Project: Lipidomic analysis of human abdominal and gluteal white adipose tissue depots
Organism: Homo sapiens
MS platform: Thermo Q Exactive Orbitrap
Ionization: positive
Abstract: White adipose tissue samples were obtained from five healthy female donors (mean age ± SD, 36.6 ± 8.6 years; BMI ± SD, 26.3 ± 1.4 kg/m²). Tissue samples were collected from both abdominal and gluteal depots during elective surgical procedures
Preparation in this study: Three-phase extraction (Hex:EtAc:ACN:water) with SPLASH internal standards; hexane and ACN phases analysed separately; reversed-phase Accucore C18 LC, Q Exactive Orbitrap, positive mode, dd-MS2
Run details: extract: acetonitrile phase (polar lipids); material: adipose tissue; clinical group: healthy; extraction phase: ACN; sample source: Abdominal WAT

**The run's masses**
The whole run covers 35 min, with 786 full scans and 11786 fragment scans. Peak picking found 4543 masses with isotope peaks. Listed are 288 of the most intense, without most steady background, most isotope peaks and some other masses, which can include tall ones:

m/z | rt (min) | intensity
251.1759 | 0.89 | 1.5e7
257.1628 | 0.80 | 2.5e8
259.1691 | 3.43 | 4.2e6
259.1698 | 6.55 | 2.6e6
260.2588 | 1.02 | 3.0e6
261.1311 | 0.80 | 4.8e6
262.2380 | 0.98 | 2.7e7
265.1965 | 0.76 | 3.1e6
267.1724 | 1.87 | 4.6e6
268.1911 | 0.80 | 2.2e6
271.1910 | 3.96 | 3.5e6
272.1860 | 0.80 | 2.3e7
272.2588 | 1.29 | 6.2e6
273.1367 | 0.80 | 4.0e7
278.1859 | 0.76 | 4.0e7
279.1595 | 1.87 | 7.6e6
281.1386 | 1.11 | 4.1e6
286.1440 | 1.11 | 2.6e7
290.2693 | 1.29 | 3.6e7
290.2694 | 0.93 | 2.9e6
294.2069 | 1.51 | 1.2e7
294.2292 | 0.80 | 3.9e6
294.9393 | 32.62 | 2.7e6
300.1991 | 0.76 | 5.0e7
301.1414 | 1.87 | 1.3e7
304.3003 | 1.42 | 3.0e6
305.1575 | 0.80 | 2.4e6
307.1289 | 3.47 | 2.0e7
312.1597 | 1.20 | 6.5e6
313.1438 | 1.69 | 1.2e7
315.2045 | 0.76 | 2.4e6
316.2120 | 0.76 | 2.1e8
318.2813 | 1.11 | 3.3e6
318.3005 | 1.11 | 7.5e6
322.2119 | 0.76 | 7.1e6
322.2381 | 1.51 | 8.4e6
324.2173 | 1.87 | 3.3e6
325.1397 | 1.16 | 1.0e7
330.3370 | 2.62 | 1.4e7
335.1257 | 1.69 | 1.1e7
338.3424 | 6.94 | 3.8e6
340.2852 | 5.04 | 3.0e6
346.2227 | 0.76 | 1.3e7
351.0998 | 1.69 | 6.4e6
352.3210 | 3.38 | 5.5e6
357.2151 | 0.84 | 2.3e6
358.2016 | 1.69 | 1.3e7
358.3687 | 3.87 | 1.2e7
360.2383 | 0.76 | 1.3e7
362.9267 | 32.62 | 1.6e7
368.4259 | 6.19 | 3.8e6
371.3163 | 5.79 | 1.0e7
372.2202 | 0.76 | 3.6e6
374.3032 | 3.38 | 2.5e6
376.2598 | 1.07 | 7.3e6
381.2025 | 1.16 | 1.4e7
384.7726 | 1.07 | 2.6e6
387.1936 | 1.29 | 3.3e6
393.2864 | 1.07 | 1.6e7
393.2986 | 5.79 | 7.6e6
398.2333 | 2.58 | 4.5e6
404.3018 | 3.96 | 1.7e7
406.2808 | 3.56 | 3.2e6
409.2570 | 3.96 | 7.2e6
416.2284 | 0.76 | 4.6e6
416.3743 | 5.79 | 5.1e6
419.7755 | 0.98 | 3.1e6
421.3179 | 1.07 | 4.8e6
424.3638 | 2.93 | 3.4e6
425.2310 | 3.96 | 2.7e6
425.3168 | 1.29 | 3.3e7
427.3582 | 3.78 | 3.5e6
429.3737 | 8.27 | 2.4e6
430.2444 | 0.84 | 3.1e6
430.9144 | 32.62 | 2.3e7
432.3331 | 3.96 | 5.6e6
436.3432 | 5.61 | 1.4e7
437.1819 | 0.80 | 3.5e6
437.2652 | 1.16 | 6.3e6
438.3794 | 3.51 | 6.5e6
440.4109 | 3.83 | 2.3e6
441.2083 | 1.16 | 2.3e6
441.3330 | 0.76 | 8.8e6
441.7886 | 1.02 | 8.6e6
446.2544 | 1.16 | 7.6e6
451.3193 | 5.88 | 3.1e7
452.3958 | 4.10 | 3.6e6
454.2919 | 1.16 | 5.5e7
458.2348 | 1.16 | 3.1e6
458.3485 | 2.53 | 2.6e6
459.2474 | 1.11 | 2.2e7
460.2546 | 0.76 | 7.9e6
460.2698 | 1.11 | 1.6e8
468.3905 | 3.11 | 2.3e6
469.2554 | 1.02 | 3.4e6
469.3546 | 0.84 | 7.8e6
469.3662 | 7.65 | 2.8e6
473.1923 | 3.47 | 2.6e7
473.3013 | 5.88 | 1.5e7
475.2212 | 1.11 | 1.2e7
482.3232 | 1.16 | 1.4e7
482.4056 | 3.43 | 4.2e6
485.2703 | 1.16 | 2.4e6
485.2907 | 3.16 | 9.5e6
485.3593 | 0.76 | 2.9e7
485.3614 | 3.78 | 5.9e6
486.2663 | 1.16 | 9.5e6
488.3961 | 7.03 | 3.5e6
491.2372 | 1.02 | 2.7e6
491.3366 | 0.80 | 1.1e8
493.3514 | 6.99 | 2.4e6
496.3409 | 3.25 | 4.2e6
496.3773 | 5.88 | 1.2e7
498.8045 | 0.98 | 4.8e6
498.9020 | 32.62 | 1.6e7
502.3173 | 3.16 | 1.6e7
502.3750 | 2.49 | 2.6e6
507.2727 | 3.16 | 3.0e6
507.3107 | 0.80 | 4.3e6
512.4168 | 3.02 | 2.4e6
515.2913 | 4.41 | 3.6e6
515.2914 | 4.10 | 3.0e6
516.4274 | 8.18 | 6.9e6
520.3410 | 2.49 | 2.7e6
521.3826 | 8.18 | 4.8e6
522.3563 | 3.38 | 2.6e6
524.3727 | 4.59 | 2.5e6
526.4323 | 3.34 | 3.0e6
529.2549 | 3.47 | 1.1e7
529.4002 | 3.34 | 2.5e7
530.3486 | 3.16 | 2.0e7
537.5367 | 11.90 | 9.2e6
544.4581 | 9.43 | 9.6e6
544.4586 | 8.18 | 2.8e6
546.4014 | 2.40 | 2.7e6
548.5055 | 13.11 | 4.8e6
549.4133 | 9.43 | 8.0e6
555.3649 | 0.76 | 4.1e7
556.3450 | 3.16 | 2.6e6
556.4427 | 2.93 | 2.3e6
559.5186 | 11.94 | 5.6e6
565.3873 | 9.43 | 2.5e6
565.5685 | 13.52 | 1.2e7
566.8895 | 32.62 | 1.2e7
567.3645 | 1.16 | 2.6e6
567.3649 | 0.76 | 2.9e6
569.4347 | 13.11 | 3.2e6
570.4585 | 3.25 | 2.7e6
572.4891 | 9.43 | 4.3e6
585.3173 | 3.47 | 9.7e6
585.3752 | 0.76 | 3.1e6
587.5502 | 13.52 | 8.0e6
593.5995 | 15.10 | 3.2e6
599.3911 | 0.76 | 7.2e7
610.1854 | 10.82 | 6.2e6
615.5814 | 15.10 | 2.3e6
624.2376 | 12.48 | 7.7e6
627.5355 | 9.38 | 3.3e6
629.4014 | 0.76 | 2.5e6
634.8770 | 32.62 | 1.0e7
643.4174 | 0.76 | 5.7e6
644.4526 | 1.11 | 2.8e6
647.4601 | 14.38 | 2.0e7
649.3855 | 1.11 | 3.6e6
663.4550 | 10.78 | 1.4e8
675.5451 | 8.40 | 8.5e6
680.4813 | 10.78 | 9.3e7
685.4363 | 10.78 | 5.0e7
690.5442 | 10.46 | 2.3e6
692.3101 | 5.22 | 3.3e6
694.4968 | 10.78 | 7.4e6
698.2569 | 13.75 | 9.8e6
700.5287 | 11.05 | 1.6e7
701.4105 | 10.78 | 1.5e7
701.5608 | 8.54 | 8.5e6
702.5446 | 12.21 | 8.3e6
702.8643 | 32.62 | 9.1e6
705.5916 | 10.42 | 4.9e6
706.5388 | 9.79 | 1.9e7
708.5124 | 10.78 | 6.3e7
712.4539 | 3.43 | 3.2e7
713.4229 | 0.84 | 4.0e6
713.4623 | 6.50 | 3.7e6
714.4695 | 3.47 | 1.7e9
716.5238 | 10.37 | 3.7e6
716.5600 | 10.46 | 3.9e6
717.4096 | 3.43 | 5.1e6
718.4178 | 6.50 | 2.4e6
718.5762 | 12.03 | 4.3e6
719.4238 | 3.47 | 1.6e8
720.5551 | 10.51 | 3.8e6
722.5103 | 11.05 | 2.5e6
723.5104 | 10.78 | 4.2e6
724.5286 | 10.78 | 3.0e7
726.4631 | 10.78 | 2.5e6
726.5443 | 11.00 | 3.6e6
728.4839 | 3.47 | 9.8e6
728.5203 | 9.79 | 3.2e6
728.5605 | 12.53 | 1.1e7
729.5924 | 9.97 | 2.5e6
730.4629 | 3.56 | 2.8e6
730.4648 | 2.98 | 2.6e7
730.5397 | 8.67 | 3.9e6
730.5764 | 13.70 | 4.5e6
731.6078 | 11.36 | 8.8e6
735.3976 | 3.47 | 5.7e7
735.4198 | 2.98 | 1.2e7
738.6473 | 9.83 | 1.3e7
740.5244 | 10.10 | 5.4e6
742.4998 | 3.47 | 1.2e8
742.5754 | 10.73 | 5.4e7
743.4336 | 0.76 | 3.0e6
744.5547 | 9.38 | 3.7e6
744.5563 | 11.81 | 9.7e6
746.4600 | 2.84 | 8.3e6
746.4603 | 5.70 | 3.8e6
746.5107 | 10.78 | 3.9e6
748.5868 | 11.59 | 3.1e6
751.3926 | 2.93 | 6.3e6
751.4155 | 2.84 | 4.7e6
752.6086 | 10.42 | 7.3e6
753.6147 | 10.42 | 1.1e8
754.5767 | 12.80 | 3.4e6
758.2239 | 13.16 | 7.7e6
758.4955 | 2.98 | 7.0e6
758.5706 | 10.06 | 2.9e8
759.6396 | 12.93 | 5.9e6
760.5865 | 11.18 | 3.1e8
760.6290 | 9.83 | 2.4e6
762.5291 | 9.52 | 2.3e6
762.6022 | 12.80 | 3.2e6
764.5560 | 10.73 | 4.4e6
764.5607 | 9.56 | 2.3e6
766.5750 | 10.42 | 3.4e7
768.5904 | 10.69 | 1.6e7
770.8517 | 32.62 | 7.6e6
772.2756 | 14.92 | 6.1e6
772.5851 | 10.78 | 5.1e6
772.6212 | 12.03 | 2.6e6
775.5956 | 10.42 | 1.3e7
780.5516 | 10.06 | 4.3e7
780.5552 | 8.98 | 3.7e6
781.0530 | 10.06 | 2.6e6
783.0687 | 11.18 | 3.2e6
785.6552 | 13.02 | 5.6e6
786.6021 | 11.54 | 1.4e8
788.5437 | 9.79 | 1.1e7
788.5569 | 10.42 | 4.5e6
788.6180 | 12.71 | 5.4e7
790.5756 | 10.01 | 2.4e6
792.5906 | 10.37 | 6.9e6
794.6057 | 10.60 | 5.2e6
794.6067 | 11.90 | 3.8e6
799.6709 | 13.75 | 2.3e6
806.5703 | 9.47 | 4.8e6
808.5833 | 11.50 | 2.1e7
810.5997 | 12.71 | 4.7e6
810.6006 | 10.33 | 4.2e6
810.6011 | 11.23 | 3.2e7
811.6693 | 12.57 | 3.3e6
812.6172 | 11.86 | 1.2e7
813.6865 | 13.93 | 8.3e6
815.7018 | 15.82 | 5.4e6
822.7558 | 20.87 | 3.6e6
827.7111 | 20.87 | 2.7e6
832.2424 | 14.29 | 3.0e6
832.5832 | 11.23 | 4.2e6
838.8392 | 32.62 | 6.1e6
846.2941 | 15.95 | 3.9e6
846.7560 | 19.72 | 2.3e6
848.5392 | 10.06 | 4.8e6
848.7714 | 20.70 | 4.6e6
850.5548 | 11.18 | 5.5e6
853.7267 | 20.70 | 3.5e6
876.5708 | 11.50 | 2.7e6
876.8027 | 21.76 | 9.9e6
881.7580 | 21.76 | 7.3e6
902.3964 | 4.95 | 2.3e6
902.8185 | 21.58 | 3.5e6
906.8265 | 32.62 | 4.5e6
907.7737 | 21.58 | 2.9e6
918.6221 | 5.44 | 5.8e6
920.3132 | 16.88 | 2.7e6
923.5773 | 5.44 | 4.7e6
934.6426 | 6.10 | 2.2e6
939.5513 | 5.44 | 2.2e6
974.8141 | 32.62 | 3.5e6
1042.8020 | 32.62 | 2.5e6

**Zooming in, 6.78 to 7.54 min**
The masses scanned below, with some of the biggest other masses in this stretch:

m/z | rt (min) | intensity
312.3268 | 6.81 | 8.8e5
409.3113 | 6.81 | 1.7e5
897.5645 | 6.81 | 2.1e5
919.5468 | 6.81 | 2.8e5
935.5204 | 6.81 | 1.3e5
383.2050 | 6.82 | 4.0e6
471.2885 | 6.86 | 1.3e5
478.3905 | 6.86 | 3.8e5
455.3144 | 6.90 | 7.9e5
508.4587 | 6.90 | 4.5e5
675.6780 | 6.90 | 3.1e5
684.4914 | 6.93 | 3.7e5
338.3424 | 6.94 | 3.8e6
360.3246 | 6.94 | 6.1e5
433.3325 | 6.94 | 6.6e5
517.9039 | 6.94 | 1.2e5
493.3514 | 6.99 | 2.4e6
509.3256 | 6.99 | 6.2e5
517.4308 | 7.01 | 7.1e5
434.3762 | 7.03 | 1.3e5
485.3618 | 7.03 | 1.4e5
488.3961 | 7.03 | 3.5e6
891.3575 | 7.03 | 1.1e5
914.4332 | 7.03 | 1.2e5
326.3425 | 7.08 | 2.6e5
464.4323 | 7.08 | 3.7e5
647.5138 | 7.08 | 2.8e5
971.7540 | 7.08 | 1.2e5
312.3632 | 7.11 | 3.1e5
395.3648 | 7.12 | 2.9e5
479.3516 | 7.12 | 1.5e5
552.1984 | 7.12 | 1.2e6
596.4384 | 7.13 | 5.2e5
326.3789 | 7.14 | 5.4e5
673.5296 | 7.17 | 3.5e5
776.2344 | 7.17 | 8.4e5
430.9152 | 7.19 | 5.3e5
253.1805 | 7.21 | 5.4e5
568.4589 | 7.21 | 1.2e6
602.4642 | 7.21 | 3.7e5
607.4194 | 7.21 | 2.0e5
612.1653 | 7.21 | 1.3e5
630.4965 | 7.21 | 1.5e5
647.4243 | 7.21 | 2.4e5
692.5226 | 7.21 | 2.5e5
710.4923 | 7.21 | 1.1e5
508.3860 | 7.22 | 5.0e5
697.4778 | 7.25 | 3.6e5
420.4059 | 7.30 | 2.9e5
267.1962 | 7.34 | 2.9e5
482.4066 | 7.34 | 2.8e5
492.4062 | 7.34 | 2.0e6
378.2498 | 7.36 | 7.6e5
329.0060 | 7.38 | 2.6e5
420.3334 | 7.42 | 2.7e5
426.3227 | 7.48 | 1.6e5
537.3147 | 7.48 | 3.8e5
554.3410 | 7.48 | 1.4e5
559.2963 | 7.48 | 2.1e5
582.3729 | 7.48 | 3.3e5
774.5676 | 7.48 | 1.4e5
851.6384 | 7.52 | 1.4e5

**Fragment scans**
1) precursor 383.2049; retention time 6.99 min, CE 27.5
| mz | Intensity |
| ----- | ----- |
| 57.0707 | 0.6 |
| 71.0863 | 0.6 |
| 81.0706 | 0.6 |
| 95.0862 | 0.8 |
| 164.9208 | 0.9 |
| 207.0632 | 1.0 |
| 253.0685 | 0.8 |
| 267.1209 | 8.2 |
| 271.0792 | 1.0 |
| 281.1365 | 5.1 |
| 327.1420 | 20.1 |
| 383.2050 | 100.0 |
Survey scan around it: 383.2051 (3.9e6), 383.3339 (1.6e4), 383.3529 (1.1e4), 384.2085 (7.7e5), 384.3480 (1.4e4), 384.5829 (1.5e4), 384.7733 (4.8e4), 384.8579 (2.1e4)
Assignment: Likely Tributyl citrate, CCCCOC(=O)CC(O)(CC(=O)OCCCC)C(=O)OCCCC (C18H32O7, [M+Na]+). Likely class: Carboxylic acids and derivatives.
Structure candidates for C18H32O7 [M+Na]+, most likely first:
  Tributyl citrate, CCCCOC(=O)CC(O)(CC(=O)OCCCC)C(=O)OCCCC (89%)
  tris(2-methylpropyl) 2-hydroxypropane-1,2,3-tricarboxylate, CC(C)COC(=O)CC(O)(CC(=O)OCC(C)C)C(=O)OCC(C)C (6%)
  not listed (5%)

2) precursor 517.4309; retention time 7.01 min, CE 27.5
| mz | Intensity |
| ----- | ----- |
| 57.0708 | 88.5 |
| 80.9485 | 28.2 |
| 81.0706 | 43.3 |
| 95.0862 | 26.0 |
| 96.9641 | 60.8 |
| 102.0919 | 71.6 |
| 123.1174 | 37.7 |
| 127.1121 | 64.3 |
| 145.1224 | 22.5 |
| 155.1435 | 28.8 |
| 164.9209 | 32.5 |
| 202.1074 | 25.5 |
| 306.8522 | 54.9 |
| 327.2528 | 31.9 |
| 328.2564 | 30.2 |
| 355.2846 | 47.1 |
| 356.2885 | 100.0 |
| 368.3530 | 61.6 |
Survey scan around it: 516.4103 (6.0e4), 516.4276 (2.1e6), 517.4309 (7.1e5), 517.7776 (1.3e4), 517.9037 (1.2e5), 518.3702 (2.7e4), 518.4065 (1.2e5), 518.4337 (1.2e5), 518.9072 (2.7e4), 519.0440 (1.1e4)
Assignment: Composition C29H58NO6+; not identified further. Likely class: Glycerolipids. The selected precursor is its M+1 isotope peak.

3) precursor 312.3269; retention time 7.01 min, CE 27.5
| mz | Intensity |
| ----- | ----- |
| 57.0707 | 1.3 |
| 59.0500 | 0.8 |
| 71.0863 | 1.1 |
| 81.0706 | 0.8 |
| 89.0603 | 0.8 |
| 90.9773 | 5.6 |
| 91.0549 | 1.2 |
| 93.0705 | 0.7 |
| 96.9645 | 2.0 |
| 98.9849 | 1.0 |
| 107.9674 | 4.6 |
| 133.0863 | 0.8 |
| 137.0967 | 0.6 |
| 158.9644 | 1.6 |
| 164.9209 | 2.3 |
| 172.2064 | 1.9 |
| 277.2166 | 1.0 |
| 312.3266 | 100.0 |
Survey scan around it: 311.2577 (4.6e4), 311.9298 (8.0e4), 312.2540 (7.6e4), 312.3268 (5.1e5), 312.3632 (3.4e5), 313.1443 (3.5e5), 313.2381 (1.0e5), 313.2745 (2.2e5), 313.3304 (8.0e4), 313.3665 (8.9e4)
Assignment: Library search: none. No formula scored well. Fragments with one fitting formula: 172.2064 C11H26N+, 91.0549 C7H7+, 89.0603 C4H9O2+, 81.0706 C6H9+, 71.0863 C5H11+. Commonly read as 91.0549 (benzyl or tropylium), though other structures fit. The spectrum may be mixed.

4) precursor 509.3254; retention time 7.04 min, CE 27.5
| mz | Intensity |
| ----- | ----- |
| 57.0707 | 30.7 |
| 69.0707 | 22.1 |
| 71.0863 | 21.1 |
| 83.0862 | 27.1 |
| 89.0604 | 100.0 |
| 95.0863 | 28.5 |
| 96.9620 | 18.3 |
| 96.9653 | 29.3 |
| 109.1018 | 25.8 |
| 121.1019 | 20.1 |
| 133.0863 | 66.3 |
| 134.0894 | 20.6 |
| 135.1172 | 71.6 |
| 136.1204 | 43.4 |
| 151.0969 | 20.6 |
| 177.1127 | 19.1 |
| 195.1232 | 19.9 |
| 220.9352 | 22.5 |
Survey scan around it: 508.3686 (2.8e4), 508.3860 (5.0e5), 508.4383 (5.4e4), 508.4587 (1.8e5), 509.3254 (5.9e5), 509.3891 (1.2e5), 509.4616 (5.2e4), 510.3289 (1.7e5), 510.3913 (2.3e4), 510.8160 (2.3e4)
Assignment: Best ion formula, uncertain: C27H50KO6+.

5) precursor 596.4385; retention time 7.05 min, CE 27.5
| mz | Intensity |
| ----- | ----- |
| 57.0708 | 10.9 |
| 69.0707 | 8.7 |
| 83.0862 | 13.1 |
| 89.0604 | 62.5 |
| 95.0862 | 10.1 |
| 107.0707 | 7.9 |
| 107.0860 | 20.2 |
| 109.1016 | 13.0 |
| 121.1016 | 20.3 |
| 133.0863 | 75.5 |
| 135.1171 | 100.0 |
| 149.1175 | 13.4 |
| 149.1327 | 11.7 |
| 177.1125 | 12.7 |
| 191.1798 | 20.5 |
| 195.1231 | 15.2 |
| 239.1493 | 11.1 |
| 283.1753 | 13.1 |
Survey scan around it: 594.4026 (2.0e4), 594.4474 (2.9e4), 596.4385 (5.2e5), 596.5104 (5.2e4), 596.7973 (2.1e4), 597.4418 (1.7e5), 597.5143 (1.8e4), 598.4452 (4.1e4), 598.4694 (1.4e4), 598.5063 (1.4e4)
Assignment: Best ion formula, uncertain: C30H62NO10+.

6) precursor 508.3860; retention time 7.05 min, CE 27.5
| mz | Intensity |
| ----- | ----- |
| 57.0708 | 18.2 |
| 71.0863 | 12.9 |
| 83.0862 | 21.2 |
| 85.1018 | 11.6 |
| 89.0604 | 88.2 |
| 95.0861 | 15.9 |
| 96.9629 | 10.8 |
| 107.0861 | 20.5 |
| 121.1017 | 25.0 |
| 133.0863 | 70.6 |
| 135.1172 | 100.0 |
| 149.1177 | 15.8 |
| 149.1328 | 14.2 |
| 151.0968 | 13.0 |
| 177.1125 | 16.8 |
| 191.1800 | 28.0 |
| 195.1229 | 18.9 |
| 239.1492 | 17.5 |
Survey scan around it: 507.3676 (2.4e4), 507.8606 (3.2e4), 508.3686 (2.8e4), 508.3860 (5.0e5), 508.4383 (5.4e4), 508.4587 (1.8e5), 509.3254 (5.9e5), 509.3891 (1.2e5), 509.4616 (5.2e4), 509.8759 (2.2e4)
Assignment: Likely formula C26H50O8 ([M+NH4]+, ion C26H54NO8+).

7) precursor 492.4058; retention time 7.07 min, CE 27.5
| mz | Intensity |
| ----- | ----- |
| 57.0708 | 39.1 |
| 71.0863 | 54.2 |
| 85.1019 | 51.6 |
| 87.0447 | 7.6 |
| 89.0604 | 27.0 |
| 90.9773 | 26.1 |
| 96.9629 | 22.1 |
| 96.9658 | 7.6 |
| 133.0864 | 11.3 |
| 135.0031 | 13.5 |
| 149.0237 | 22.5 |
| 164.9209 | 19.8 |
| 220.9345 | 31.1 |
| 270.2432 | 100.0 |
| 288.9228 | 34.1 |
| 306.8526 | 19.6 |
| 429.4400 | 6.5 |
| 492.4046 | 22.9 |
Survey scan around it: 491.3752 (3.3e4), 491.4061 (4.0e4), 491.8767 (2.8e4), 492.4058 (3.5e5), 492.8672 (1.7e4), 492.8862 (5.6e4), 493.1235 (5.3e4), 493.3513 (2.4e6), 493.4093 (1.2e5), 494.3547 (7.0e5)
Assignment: Best ion formula, uncertain: C30H54NO4+.

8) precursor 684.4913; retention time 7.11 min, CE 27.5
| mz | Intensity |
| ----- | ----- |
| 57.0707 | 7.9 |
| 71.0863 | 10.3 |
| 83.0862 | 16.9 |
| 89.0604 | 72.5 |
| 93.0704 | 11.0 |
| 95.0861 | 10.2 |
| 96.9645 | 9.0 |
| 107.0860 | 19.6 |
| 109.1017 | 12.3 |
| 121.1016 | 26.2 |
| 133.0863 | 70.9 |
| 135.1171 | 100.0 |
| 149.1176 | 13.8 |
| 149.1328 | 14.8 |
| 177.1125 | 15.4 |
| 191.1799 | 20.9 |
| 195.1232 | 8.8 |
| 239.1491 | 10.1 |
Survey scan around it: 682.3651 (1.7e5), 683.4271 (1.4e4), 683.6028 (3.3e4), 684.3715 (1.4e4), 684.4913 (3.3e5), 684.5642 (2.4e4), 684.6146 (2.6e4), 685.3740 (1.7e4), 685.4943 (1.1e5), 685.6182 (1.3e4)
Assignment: Best ion formula, uncertain: C34H70NO12+.
Structure candidates for C34H66O12 [M+NH4]+, most likely first:
  CC(C)CC(C)(C#CC(C)(CC(C)C)OCCOCCOCCOCCOCCO)OCCOCCOCCOCCOCCO (35%)
  not listed (65%)

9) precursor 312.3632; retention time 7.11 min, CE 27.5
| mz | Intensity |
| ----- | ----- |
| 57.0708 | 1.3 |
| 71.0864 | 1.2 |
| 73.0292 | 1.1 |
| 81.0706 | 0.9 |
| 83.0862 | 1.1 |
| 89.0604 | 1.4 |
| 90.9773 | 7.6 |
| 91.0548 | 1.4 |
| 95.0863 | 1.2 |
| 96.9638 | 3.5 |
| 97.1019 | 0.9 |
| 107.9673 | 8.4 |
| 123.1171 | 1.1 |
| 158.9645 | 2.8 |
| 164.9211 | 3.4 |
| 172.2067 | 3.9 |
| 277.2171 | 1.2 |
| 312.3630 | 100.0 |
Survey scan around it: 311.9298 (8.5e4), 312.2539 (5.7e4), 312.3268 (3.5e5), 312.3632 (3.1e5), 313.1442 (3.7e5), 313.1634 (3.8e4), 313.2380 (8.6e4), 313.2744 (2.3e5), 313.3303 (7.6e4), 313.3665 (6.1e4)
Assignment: Best ion formula, uncertain: C21H46N+. This spectrum alone may not be enough to confirm it. The spectrum may be mixed.

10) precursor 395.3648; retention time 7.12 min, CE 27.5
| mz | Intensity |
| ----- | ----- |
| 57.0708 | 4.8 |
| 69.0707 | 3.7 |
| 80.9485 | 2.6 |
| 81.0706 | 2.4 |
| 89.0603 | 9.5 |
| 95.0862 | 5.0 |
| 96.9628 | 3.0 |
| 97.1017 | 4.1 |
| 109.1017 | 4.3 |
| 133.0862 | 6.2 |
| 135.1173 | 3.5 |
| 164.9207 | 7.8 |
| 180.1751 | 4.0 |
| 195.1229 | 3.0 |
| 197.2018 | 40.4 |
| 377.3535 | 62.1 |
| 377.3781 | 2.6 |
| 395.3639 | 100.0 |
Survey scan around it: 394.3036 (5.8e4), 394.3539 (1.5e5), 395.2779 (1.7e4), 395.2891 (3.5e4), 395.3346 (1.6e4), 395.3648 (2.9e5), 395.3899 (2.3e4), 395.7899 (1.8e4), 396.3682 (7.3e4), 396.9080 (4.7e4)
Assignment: Best ion formula, uncertain: C24H47N2O2+.
Structure candidates for C24H46N2O2 [M+H]+, most likely first:
  1,14-diazacyclohexacosane-2,15-dione, O=C1CCCCCCCCCCCNC(=O)CCCCCCCCCCCN1 (35%)
  not listed (65%)

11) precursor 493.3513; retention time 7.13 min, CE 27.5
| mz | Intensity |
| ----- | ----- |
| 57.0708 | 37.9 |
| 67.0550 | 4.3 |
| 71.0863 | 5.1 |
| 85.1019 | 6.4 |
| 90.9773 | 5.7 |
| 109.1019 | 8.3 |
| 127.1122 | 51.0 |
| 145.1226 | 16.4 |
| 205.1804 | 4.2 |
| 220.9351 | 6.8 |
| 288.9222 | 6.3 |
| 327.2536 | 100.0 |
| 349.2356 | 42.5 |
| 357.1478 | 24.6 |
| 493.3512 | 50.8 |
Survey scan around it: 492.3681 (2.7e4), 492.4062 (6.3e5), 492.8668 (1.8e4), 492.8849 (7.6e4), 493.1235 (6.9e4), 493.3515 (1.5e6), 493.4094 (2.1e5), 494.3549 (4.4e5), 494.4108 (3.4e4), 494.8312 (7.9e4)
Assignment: Comes out with scan 4, and together they fit one molecule, C27H50O6, as [M+K]+ there and [M+Na]+ here. That would make the ion C27H50NaO6+.

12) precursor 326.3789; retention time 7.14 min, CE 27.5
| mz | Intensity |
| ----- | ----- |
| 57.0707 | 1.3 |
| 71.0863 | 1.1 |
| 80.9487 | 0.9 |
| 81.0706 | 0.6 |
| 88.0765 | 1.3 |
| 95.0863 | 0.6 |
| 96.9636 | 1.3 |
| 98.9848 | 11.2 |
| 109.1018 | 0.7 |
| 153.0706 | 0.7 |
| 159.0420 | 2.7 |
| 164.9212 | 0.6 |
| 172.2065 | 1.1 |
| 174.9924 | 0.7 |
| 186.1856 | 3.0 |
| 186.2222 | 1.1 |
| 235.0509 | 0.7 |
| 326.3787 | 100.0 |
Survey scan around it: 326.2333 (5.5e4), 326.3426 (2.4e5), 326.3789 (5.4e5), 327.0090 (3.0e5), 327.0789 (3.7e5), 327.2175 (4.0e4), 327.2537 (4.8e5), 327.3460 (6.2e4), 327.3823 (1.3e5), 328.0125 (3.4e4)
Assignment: Best ion formula, uncertain: C22H48N+.

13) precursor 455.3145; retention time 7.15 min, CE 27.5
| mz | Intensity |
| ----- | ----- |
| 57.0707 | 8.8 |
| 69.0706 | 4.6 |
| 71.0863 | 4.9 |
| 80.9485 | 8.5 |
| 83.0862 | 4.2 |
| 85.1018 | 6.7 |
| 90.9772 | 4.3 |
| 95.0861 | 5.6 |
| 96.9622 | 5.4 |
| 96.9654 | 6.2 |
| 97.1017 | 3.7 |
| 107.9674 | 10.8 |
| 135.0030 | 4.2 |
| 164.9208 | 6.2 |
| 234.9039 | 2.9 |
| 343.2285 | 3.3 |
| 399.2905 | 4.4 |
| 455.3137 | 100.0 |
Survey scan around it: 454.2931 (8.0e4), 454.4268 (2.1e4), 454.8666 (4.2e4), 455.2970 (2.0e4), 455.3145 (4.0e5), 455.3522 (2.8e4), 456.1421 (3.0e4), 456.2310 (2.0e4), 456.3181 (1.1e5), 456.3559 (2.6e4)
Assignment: Best ion formula, uncertain: C27H44NaO4+. This scan alone may not settle the call.

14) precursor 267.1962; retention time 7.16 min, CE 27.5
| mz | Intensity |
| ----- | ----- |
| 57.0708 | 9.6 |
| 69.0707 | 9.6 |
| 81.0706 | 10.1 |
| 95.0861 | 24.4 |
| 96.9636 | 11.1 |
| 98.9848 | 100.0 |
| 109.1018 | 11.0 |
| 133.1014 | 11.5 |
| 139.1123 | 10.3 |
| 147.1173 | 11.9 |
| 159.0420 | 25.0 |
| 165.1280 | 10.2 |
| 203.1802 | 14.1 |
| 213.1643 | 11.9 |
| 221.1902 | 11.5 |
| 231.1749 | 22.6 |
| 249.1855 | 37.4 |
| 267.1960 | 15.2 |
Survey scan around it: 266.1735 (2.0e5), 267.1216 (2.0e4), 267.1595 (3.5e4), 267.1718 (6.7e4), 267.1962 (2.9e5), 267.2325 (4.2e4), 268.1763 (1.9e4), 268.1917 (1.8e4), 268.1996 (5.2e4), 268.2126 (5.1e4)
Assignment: Composition C16H27O3+; not identified further.

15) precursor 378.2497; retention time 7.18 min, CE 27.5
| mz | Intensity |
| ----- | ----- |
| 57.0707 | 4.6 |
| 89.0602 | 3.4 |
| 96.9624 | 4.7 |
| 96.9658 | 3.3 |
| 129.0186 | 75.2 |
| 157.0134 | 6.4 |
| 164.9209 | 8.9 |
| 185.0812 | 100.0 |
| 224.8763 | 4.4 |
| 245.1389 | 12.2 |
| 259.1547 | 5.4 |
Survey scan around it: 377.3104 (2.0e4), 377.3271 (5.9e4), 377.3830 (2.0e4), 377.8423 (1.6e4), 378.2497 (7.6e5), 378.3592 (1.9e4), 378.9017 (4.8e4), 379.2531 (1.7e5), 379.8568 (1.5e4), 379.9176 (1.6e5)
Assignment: Likely Tributyl citrate, CCCCOC(=O)CC(O)(CC(=O)OCCCC)C(=O)OCCCC (C18H32O7, [M+NH4]+). Likely class: Carboxylic acids and derivatives.
Structure candidates for C18H32O7 [M+NH4]+, most likely first:
  Tributyl citrate, CCCCOC(=O)CC(O)(CC(=O)OCCCC)C(=O)OCCCC (73%)
  tris(2-methylpropyl) 2-hydroxypropane-1,2,3-tricarboxylate, CC(C)COC(=O)CC(O)(CC(=O)OCC(C)C)C(=O)OCC(C)C (5%)
  dibutyl 2-(1-butylperoxyethenyl)-2-hydroxybutanedioate, C=C(OOCCCC)C(O)(CC(=O)OCCCC)C(=O)OCCCC (3%)
  not listed (19%)

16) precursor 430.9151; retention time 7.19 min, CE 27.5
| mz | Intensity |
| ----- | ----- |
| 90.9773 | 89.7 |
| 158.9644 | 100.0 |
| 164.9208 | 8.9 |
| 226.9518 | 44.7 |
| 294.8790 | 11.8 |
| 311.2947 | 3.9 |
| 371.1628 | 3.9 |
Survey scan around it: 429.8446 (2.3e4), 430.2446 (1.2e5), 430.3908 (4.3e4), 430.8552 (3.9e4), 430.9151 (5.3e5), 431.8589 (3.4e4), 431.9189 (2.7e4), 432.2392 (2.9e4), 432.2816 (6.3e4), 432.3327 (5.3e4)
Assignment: Reads as salt cluster ion.

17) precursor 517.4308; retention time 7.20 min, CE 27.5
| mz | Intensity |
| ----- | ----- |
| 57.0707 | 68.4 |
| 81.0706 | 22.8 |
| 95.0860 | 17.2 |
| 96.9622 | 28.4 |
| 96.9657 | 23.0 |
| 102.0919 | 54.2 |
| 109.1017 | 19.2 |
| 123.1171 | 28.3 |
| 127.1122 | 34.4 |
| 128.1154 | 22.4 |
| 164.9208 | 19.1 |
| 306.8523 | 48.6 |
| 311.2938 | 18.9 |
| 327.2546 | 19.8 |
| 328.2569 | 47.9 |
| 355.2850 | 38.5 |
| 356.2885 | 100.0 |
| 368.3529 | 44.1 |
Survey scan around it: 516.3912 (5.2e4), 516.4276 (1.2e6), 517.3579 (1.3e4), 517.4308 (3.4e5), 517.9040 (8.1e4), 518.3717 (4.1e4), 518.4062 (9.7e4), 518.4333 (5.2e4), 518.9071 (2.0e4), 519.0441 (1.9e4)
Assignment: Composition C29H58NO6+; not identified further. Likely class: Glycerolipids. The selected precursor is its M+1 isotope peak.

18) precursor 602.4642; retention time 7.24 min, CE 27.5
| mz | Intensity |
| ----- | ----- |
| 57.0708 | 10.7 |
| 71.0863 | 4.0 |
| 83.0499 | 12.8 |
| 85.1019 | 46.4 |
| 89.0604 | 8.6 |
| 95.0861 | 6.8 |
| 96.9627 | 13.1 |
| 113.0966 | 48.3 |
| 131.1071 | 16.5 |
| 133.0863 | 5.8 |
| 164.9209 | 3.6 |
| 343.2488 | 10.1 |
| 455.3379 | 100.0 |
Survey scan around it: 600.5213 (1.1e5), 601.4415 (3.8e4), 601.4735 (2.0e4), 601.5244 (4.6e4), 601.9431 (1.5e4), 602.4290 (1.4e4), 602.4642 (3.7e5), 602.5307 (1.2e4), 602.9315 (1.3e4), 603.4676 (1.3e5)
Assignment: [M+NH4]+ of C33H60O8; a weak lead is CCCCCCC(=O)OCC(COC(=O)CCCCCC)(COC(=O)CCCCCC)COC(=O)CCCCCC or something close to it. Likely class: Carboxylic acids and derivatives.
Structure candidates for C33H60O8 [M+NH4]+, most likely first:
  CCCCCCC(=O)OCC(COC(=O)CCCCCC)(COC(=O)CCCCCC)COC(=O)CCCCCC (41%)
  CC(C)CCCC(=O)OCC(COC(=O)CCCC(C)C)(COC(=O)CCCC(C)C)COC(=O)CCCC(C)C (9%)
  1,1,1-tri(heptanoyloxy)pentan-2-yl heptanoate, CCCCCCC(=O)OC(CCC)C(OC(=O)CCCCCC)(OC(=O)CCCCCC)OC(=O)CCCCCC (5%)
  CC(C)(C)CCC(=O)OCC(COC(=O)CCC(C)(C)C)(COC(=O)CCC(C)(C)C)COC(=O)CCC(C)(C)C (4%)
  not listed (41%)

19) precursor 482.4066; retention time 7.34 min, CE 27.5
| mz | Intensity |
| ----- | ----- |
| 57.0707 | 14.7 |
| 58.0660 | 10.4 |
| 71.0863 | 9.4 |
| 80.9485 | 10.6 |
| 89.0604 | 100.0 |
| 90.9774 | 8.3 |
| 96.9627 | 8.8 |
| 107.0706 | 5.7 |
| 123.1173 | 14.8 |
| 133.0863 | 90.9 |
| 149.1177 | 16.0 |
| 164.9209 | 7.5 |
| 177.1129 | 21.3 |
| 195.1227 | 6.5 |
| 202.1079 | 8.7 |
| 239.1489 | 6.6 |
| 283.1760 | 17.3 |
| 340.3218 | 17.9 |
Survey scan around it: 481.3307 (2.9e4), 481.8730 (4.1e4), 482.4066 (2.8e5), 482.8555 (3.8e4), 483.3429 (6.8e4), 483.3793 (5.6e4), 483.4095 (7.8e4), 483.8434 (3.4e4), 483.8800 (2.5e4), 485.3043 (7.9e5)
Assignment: Likely formula C25H52O7 ([M+NH4]+, ion C25H56NO7+). Likely class: Organooxygen compounds.
Structure candidates for C25H52O7 [M+NH4]+, most likely first:
  CCCCCCCCCCCCCOCCOCCOCCOCCOCCOCCO (14%)
  CCCCCCCCCCCC(C)OCCOCCOCCOCCOCCOCCO (in silico) (8%)
  not listed (78%)

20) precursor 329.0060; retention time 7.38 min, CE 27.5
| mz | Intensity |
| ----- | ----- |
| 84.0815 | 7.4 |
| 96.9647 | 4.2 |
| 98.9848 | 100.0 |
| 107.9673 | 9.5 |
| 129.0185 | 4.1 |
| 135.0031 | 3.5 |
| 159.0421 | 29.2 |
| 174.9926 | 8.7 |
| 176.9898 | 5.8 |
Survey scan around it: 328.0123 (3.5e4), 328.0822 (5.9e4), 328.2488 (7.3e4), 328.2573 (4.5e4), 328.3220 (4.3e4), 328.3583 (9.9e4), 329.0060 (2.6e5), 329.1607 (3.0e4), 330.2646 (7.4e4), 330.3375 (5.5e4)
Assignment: Best ion formula, uncertain: C9H19Cl3O4P+. The selected precursor is its M+2 isotope peak.

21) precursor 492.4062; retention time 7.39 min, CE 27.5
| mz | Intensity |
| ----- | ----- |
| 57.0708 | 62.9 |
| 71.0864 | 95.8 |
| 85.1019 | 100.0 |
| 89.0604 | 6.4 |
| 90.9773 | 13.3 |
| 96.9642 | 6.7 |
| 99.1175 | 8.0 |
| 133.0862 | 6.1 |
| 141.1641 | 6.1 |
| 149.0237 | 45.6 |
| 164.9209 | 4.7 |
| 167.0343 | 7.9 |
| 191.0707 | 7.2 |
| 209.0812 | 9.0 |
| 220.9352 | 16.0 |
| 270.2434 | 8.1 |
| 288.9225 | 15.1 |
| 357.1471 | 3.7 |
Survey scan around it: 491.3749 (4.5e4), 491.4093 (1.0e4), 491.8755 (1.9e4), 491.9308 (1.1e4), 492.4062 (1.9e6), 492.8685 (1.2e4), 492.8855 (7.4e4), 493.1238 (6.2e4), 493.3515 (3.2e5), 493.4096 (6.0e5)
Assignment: Likely formula C30H50O4 ([M+NH4]+, ion C30H54NO4+). Likely class: Benzene and substituted derivatives.

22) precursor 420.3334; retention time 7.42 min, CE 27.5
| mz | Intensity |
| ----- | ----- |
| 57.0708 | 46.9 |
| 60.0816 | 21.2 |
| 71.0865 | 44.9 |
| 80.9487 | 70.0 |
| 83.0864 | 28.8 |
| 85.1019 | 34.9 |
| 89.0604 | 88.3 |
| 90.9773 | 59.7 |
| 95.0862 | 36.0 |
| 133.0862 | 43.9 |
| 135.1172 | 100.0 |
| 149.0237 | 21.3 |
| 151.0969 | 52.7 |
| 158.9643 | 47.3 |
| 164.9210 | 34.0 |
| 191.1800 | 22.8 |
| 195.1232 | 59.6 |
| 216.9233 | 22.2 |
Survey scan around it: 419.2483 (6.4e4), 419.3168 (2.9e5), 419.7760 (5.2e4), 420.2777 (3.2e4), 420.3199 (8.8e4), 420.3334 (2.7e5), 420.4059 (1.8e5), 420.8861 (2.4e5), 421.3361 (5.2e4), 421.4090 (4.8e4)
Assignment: Best ion formula, uncertain: C22H46NO6+. The spectrum may be mixed.

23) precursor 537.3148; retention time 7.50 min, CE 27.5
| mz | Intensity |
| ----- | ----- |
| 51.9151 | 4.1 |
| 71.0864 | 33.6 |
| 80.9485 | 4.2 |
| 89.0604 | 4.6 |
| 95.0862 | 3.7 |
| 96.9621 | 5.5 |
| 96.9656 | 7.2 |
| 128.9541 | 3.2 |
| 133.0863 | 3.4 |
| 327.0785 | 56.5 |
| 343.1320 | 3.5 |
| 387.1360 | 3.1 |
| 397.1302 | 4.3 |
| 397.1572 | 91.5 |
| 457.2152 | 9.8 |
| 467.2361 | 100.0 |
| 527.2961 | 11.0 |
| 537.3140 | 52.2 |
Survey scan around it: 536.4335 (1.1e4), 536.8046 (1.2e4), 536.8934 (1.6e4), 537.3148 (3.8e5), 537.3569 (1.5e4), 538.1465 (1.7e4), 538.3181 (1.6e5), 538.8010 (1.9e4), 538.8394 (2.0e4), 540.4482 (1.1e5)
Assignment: Likely formula C33H45O4P ([M+H]+, ion C33H46O4P+). Likely class: Organic phosphoric acids and derivatives.
Structure candidates for C33H45O4P [M+H]+, most likely first:
  tris[4-(2-methylbutan-2-yl)phenyl] phosphate, CCC(C)(C)c1ccc(OP(=O)(Oc2ccc(C(C)(C)CC)cc2)Oc2ccc(C(C)(C)CC)cc2)cc1 (49%)
  tris[2-(2-methylbutan-2-yl)phenyl] phosphate, CCC(C)(C)c1ccccc1OP(=O)(Oc1ccccc1C(C)(C)CC)Oc1ccccc1C(C)(C)CC (5%)
  not listed (46%)

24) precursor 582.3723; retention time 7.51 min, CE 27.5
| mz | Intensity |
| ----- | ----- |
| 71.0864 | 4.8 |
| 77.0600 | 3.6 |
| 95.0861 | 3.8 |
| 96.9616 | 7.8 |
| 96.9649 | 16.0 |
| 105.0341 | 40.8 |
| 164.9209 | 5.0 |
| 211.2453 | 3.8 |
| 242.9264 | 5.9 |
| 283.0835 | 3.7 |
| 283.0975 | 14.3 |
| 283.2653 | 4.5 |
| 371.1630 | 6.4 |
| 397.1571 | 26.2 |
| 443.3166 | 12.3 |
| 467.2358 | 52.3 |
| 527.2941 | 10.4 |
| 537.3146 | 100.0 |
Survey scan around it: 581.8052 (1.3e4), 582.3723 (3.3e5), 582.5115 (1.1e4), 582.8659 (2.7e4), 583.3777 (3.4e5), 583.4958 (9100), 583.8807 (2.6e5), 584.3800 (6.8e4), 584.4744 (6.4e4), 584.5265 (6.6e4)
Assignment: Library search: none. No formula scored well. Precursor loses C2H7N to 537.3146.

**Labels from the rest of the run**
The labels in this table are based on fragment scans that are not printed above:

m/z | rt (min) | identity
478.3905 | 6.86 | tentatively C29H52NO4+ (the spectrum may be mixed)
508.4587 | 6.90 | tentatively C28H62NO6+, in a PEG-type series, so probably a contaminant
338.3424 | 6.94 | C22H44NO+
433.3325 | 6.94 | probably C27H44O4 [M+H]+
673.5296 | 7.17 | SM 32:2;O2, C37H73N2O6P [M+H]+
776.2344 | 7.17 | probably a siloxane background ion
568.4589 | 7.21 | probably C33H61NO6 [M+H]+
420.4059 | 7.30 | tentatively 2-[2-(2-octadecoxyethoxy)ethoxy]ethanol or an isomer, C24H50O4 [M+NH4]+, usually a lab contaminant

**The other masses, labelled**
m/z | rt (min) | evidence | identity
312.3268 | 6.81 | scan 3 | unknown
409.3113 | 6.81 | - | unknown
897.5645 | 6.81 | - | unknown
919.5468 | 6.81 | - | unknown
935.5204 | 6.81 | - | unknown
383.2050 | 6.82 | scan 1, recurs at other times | likely Tributyl citrate, C18H32O7 [M+Na]+, usually a lab contaminant (perhaps background, or a peak's tail)
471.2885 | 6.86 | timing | probably [M+K]+ of the molecule that gives 433.3325 (C27H44O4)
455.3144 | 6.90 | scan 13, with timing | probably [M+Na]+ of the molecule that gives 433.3325 (C27H44O4)
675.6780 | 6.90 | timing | probably [2M+H]+ of the molecule that gives 338.3424 (C22H43NO)
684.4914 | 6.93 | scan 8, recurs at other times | tentatively C34H70NO12+ (perhaps background, or a peak's tail)
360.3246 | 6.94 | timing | probably [M+Na]+ of the molecule that gives 338.3424 (C22H43NO)
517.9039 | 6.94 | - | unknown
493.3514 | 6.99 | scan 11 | tentatively C27H50NaO6+, which with 488.3961 and 509.3256 fits [M+Na]+ of C27H50O6
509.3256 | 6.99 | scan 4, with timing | probably [M+K]+ of the molecule that gives 493.3514 (tentatively C27H50O6)
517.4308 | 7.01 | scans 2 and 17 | perhaps an isotope peak of C29H58NO6+
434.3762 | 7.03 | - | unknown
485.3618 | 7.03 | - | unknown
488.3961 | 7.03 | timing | probably [M+NH4]+ of the molecule that gives 493.3514 (tentatively C27H50O6)
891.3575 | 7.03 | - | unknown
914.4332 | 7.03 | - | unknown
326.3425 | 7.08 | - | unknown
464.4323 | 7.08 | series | likely an ethoxylated polymer, in a series 44.026 Da apart in neutral mass
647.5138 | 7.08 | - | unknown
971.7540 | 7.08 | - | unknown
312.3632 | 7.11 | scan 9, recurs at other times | tentatively C21H46N+ (the spectrum may be mixed) (perhaps background, or a peak's tail)
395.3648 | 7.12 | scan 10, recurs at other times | tentatively C24H47N2O2+ (perhaps background, or a peak's tail)
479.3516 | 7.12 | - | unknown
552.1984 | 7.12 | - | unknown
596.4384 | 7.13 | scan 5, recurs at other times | tentatively C30H62NO10+ (perhaps background, or a peak's tail)
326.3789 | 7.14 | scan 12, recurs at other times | tentatively C22H48N+ (perhaps background, or a peak's tail)
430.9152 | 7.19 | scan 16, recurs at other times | probably a salt cluster ion (perhaps background, or a peak's tail)
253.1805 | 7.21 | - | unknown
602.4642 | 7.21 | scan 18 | tentatively CCCCCCC(=O)OCC(COC(=O)CCCCCC)(COC(=O)CCCCCC)COC(=O)CCCCCC or an isomer, C33H60O8 [M+NH4]+, usually a lab contaminant
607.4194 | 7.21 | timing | probably [M+Na]+ of the molecule that gives 602.4642 (C33H60O8), usually a lab contaminant
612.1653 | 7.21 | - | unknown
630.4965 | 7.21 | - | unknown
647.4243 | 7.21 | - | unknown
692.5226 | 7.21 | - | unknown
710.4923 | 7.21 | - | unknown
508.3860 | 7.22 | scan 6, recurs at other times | probably C26H50O8 [M+NH4]+ (perhaps background, or a peak's tail)
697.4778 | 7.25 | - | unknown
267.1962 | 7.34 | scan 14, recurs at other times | C16H27O3+ (perhaps background, or a peak's tail)
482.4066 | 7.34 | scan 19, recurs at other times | probably C25H52O7 [M+NH4]+ (perhaps background, or a peak's tail)
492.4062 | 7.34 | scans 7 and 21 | probably C30H50O4 [M+NH4]+
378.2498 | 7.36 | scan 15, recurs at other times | likely Tributyl citrate, C18H32O7 [M+NH4]+, usually a lab contaminant (perhaps background, or a peak's tail)
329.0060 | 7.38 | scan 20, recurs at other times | perhaps an isotope peak of C9H19Cl3O4P+ (perhaps background, or a peak's tail)
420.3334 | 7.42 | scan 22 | tentatively C22H46NO6+ (the spectrum may be mixed)
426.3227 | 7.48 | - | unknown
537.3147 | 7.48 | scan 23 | probably C33H45O4P [M+H]+
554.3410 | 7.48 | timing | probably [M+NH4]+ of the molecule that gives 537.3147 (C33H45O4P)
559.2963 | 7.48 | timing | probably [M+Na]+ of the molecule that gives 537.3147 (C33H45O4P)
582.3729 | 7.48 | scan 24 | unknown
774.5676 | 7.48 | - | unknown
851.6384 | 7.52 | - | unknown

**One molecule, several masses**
- At 6.94 min, 3 masses probably come from one molecule, C27H44O4: 433.3325 [M+H]+, 455.3144 [M+Na]+ and 471.2885 [M+K]+.
- At 6.94 min, 3 masses probably come from one molecule, C22H43NO: 338.3424 [M+H]+, 360.3246 [M+Na]+ and 675.6780 [2M+H]+.
- At 6.99 min, 3 masses probably come from one molecule, C27H50O6: 493.3514 [M+Na]+, 488.3961 [M+NH4]+ and 509.3256 [M+K]+.
- At 7.21 min, 2 masses probably come from one molecule, tentatively CCCCCCC(=O)OCC(COC(=O)CCCCCC)(COC(=O)CCCCCC)COC(=O)CCCCCC or an isomer (C33H60O8), usually a lab contaminant: 602.4642 [M+NH4]+ and 607.4194 [M+Na]+.
- At 7.48 min, 3 masses probably come from one molecule, C33H45O4P: 537.3147 [M+H]+, 559.2963 [M+Na]+ and 554.3410 [M+NH4]+.